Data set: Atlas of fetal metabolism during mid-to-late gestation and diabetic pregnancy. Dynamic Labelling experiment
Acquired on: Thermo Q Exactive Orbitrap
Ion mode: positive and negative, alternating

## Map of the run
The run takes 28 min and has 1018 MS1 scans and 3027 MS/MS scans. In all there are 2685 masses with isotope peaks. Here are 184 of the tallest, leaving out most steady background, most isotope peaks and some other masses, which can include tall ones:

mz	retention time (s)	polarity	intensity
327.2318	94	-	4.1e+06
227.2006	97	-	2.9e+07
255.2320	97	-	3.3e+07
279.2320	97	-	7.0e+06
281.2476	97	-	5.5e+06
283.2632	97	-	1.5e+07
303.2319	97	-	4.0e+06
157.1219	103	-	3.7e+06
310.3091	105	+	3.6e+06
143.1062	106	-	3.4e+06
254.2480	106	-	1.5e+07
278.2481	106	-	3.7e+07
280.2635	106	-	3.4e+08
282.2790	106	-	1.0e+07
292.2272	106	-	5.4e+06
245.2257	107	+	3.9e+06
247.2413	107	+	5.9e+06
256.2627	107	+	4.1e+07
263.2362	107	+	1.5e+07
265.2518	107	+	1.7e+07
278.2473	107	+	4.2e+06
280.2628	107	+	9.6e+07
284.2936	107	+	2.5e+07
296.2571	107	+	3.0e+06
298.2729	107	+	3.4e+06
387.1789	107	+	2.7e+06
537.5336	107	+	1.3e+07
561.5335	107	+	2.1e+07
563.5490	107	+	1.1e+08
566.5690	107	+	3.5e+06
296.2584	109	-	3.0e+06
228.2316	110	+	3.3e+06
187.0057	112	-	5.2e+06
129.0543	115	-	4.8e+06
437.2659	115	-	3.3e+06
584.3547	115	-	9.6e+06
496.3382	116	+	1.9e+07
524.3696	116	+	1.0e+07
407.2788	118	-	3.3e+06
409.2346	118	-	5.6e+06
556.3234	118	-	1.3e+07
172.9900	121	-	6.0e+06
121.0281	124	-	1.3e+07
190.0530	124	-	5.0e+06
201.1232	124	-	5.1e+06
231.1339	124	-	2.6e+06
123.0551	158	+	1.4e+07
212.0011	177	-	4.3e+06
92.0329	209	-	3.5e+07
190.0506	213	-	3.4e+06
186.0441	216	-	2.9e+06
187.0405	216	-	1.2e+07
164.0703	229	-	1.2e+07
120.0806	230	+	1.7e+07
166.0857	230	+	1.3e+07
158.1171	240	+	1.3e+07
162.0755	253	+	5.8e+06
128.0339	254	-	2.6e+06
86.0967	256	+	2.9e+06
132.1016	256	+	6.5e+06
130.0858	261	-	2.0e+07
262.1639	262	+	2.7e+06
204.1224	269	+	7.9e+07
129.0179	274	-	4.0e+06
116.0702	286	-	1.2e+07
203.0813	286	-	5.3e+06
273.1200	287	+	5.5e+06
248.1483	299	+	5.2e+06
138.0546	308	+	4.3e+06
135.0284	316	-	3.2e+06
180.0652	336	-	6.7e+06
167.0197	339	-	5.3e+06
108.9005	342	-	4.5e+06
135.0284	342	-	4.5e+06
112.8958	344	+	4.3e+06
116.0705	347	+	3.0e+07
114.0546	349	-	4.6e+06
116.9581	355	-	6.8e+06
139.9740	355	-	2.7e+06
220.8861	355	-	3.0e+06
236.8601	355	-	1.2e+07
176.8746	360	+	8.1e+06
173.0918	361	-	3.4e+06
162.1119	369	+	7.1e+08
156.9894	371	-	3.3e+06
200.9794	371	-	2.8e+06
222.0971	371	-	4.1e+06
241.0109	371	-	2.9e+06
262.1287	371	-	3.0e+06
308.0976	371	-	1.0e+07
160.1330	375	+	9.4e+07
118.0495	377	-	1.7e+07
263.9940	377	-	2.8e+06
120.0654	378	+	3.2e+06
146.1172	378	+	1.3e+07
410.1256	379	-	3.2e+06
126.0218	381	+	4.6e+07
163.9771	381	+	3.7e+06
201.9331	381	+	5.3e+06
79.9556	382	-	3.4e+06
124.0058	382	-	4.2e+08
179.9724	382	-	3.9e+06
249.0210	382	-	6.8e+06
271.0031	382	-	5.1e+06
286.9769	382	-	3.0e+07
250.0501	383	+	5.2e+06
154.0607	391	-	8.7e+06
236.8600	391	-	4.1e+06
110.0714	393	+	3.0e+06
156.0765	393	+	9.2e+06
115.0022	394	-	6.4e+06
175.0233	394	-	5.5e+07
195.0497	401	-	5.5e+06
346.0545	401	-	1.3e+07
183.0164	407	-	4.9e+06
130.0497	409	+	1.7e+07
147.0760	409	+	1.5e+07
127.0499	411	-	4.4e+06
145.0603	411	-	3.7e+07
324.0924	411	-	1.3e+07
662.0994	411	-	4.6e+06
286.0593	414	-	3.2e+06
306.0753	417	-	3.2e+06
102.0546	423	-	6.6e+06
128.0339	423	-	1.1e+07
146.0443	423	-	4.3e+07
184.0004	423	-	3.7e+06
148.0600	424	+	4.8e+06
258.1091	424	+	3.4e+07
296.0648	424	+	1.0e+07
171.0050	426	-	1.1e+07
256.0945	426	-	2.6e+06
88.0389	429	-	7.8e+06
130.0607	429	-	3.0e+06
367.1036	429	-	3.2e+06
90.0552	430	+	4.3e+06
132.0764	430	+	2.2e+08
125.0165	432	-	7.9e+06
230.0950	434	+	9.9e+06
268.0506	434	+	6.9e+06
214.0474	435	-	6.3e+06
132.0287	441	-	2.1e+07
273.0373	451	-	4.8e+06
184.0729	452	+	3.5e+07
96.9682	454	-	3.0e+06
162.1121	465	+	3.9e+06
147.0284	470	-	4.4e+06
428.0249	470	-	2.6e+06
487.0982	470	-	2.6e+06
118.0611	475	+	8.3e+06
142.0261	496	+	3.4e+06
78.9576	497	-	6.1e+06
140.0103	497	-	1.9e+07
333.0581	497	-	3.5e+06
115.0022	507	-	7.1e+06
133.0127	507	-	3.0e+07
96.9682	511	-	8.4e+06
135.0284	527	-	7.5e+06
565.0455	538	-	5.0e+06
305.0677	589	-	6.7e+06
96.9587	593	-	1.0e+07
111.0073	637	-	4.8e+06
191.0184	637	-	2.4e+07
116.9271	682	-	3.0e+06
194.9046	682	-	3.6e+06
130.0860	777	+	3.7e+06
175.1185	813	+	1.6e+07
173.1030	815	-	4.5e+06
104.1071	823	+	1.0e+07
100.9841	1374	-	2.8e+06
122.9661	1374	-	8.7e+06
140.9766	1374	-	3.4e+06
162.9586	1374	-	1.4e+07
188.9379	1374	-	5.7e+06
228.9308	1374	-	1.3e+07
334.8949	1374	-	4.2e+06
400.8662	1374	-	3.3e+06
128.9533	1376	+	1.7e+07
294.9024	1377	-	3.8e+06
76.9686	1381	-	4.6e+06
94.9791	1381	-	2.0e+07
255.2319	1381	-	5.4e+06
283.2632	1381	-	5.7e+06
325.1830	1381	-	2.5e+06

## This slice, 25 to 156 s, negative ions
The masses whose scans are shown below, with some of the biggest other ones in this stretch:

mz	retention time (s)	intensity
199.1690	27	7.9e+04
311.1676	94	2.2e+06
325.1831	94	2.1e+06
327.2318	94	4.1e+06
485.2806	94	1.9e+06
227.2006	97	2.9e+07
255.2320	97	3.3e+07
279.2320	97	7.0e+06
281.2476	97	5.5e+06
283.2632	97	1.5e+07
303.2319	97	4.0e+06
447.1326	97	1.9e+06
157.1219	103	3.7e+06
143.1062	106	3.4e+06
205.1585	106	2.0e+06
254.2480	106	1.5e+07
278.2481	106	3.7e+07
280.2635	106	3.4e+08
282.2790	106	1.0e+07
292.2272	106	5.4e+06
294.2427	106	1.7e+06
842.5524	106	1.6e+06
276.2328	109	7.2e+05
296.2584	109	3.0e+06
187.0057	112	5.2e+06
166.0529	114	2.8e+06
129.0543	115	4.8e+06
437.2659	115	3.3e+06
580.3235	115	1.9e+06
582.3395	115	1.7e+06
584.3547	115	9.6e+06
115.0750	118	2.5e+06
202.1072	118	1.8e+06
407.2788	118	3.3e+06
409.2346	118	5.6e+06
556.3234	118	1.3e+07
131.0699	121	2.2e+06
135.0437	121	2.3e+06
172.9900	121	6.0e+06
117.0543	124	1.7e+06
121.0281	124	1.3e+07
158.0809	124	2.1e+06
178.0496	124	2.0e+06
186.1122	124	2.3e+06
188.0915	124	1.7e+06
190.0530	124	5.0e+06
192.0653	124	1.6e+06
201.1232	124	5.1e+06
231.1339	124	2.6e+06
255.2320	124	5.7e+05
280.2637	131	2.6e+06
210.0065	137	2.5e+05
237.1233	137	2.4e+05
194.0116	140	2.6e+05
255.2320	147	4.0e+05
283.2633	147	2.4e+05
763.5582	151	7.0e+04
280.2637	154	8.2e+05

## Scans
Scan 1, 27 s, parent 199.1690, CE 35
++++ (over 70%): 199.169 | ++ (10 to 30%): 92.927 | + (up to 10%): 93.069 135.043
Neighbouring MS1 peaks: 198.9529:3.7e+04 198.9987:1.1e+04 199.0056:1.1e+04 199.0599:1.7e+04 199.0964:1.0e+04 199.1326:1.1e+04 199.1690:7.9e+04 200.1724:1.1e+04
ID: Tentative composition C12H23O2-. The spectrum may be mixed.

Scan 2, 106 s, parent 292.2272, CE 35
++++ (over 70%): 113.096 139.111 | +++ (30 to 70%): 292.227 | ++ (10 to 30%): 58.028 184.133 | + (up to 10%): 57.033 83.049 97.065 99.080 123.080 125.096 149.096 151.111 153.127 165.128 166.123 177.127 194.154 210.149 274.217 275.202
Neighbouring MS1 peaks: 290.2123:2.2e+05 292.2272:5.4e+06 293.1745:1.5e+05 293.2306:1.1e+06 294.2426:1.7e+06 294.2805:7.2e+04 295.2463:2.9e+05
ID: The ion is C18H30NO2-. Much of the strong signal is not assigned to this ion.

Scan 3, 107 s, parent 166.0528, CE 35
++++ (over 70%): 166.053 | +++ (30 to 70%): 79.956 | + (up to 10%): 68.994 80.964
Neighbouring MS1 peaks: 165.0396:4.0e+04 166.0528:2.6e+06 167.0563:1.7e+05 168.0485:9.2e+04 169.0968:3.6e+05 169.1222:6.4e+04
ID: Reads as inorganic or metal-containing ion. A better scan would help confirm this.

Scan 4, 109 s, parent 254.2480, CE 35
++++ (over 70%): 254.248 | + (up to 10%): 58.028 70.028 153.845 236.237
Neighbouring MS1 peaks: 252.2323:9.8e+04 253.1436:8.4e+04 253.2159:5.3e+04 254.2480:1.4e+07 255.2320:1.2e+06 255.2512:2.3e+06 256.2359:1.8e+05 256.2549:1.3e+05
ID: The ion is C16H32NO-.

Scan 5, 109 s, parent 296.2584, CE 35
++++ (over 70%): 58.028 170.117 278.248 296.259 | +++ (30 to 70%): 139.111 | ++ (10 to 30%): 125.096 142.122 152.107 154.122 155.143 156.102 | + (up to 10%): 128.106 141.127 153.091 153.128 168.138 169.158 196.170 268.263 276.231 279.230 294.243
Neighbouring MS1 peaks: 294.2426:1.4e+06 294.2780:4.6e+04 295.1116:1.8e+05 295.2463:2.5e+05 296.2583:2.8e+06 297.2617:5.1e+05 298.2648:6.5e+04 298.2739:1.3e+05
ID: Tentatively the lipid FA 18:1;O amide (C18H35NO2, [M-H]-).

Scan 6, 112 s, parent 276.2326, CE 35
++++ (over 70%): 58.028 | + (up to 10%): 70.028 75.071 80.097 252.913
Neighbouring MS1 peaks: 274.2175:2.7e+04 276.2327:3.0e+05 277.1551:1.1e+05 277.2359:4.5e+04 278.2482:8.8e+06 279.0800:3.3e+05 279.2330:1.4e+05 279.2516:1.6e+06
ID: Tentative composition C18H30NO-. This ion alone may not settle the call.

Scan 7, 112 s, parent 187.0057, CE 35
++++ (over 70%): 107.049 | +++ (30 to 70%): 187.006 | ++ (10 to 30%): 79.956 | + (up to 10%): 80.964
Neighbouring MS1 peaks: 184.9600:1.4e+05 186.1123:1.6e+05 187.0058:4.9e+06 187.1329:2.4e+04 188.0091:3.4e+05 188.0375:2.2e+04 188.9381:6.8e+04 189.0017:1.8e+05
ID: Tentative composition C7H7O4S-. This spectrum alone may not be enough to confirm it.

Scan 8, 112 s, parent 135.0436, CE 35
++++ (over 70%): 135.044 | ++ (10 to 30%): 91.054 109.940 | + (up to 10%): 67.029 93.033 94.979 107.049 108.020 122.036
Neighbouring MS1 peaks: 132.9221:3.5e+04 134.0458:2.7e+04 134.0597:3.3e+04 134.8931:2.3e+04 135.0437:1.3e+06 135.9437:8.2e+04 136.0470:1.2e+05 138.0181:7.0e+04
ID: Precursor loses CO to 107.049, C2H2O to 93.033, CO2 to 91.054. Formula: undetermined. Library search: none.

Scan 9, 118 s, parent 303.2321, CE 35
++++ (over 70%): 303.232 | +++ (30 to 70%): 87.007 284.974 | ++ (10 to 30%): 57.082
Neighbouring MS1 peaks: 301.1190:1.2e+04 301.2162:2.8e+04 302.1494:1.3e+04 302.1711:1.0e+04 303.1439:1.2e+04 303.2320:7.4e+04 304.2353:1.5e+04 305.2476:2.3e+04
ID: Tentative composition C20H31O2-. Much of the strong signal is not assigned to this ion.

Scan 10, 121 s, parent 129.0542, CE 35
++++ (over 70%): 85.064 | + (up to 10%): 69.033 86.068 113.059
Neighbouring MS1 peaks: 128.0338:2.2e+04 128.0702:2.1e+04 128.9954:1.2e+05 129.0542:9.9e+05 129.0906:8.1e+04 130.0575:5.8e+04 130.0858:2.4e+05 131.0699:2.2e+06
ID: The ion is C6H9O3-.

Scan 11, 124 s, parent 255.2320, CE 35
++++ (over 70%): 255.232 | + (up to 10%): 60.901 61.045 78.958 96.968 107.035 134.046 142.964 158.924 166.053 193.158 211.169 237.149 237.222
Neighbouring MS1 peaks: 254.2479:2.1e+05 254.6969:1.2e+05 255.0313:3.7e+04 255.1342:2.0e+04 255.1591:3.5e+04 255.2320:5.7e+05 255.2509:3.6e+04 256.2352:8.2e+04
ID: C16H31O2-; most likely C16H32O2 as [M-H]-. No structure assigned.

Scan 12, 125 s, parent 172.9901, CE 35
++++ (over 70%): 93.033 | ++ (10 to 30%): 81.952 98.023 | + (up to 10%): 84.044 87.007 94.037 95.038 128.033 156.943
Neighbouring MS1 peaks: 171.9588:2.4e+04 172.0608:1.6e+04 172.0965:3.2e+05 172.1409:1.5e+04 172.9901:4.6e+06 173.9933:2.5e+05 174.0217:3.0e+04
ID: The ion is C6H5O4S-. A better scan would help confirm this. Much of the strong signal is not assigned to this ion.

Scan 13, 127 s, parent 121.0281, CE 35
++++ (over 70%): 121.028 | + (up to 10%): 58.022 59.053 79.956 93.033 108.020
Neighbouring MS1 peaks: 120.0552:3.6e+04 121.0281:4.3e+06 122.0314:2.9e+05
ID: Precursor loses CO to 93.033. By mass alone: 108.020 C4H2N3O-. Formula: undetermined. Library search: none.

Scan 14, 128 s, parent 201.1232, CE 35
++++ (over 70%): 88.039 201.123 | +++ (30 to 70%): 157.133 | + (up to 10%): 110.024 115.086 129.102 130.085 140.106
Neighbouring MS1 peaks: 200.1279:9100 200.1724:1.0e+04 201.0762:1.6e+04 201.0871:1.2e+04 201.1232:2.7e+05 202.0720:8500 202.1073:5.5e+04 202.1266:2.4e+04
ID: Tentative composition C9H17N2O3-. This spectrum alone may not be enough to confirm it.

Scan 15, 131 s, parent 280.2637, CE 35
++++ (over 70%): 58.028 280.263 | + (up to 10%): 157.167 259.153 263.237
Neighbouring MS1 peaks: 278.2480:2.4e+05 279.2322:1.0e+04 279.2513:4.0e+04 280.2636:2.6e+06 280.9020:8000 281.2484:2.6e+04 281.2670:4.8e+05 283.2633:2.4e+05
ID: The ion is C18H34NO-.

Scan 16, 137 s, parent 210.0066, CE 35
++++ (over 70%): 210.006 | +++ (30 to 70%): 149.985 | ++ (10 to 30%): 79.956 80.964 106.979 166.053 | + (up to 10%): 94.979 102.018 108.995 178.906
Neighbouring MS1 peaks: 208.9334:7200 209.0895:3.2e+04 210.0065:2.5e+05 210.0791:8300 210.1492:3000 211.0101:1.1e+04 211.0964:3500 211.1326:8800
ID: Tentative composition C5H8NO6S-. This spectrum alone may not be enough to confirm it. Much of the strong signal is not assigned to this ion.

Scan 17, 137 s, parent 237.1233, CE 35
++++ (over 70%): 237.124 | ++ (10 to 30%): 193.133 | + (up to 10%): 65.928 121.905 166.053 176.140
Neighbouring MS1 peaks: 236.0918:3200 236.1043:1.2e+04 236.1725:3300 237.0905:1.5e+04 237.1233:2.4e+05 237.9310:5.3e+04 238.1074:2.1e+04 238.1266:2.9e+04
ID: Tentative composition C12H17N2O3-. A better scan would help confirm this.

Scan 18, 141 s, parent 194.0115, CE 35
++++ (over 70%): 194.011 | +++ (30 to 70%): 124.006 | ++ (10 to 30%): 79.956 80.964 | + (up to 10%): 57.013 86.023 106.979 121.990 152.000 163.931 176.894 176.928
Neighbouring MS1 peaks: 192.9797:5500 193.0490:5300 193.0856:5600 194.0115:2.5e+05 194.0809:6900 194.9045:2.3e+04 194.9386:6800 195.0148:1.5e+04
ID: C5H8NO5S-; most likely C5H9NO5S as [M-H]-. No structure assigned.

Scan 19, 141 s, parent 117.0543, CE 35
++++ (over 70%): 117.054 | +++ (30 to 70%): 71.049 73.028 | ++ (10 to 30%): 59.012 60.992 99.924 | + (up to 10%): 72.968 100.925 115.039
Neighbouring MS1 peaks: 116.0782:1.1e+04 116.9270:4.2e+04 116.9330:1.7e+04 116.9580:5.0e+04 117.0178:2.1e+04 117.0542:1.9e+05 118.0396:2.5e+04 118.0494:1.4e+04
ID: Precursor loses CH2O2 to 71.049, C4H8 to 60.992. Formula: undetermined. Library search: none.

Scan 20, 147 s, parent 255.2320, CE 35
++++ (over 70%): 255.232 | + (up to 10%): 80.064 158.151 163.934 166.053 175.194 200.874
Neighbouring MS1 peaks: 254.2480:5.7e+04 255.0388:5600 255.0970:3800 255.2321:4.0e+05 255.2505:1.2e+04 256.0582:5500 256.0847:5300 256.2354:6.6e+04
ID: Tentative composition C16H31O2-.

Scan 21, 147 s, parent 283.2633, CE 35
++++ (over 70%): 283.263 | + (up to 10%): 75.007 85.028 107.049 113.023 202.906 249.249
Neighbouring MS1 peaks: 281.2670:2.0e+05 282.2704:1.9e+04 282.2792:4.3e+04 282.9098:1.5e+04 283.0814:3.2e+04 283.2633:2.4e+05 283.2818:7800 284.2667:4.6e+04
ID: C18H35O2-; most likely C18H36O2 as [M-H]-. No structure assigned.

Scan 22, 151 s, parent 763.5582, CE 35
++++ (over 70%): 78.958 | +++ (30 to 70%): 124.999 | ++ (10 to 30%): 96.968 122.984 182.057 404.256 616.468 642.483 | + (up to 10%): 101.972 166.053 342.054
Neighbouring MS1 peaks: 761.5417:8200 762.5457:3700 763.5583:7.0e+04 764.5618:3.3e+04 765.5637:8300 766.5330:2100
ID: Tentative composition C40H80N2O9P-.

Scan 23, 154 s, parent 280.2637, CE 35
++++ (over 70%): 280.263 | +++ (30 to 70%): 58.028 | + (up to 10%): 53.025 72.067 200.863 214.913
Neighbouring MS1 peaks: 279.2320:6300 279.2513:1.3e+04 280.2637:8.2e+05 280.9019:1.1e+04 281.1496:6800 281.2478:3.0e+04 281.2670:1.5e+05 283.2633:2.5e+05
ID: Tentative composition C18H34NO-.

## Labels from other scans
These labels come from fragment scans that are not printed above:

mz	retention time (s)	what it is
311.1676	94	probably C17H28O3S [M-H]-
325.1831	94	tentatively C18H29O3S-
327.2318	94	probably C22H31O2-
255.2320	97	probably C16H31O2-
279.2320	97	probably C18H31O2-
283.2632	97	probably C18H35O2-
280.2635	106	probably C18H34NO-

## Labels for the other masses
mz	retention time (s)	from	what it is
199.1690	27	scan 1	tentatively C12H23O2- (the spectrum may be mixed)
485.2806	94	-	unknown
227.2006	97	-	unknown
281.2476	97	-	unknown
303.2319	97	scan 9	tentatively C20H31O2- (the spectrum may be mixed)
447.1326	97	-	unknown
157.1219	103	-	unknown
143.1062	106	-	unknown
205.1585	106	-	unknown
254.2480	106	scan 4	probably C16H32NO-
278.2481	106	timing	probably [M-H-H2O]- of the molecule that gives 296.2584 (tentatively FA 18:1;O amide)
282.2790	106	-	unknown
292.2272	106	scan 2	probably C18H30NO2- (the spectrum may be mixed)
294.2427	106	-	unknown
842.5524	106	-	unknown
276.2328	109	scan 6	tentatively C18H30NO-
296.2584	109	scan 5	tentatively FA 18:1;O amide, C18H35NO2 [M-H]-
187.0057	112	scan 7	tentatively C7H7O4S-
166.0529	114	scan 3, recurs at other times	probably an inorganic or metal-containing ion (perhaps background, or a peak's tail)
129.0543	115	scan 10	probably C6H9O3-
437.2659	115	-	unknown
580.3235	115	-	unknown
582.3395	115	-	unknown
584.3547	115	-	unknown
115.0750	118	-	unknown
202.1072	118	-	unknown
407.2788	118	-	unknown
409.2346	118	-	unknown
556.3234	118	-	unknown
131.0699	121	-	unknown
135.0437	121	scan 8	unknown
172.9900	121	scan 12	probably C6H5O4S- (the spectrum may be mixed)
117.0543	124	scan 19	unknown
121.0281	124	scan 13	unknown
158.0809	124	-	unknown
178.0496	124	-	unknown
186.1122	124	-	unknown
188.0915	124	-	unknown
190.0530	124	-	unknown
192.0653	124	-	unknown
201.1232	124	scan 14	tentatively C9H17N2O3-
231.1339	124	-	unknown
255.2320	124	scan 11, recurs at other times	probably C16H32O2 [M-H]- (perhaps background, or a peak's tail)
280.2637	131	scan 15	probably C18H34NO-
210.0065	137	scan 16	tentatively C5H8NO6S- (the spectrum may be mixed)
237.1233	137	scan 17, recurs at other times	tentatively C12H17N2O3- (perhaps background, or a peak's tail)
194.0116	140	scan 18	probably C5H9NO5S [M-H]-
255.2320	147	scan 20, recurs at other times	tentatively C16H31O2- (perhaps background, or a peak's tail)
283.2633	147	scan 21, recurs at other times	probably C18H36O2 [M-H]- (perhaps background, or a peak's tail)
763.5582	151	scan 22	tentatively C40H80N2O9P-
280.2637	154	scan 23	tentatively C18H34NO-

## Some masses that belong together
- At 109 s, 2 masses probably come from one molecule, tentatively FA 18:1;O amide (C18H35NO2): 296.2584 [M-H]- and 278.2481 [M-H-H2O]-.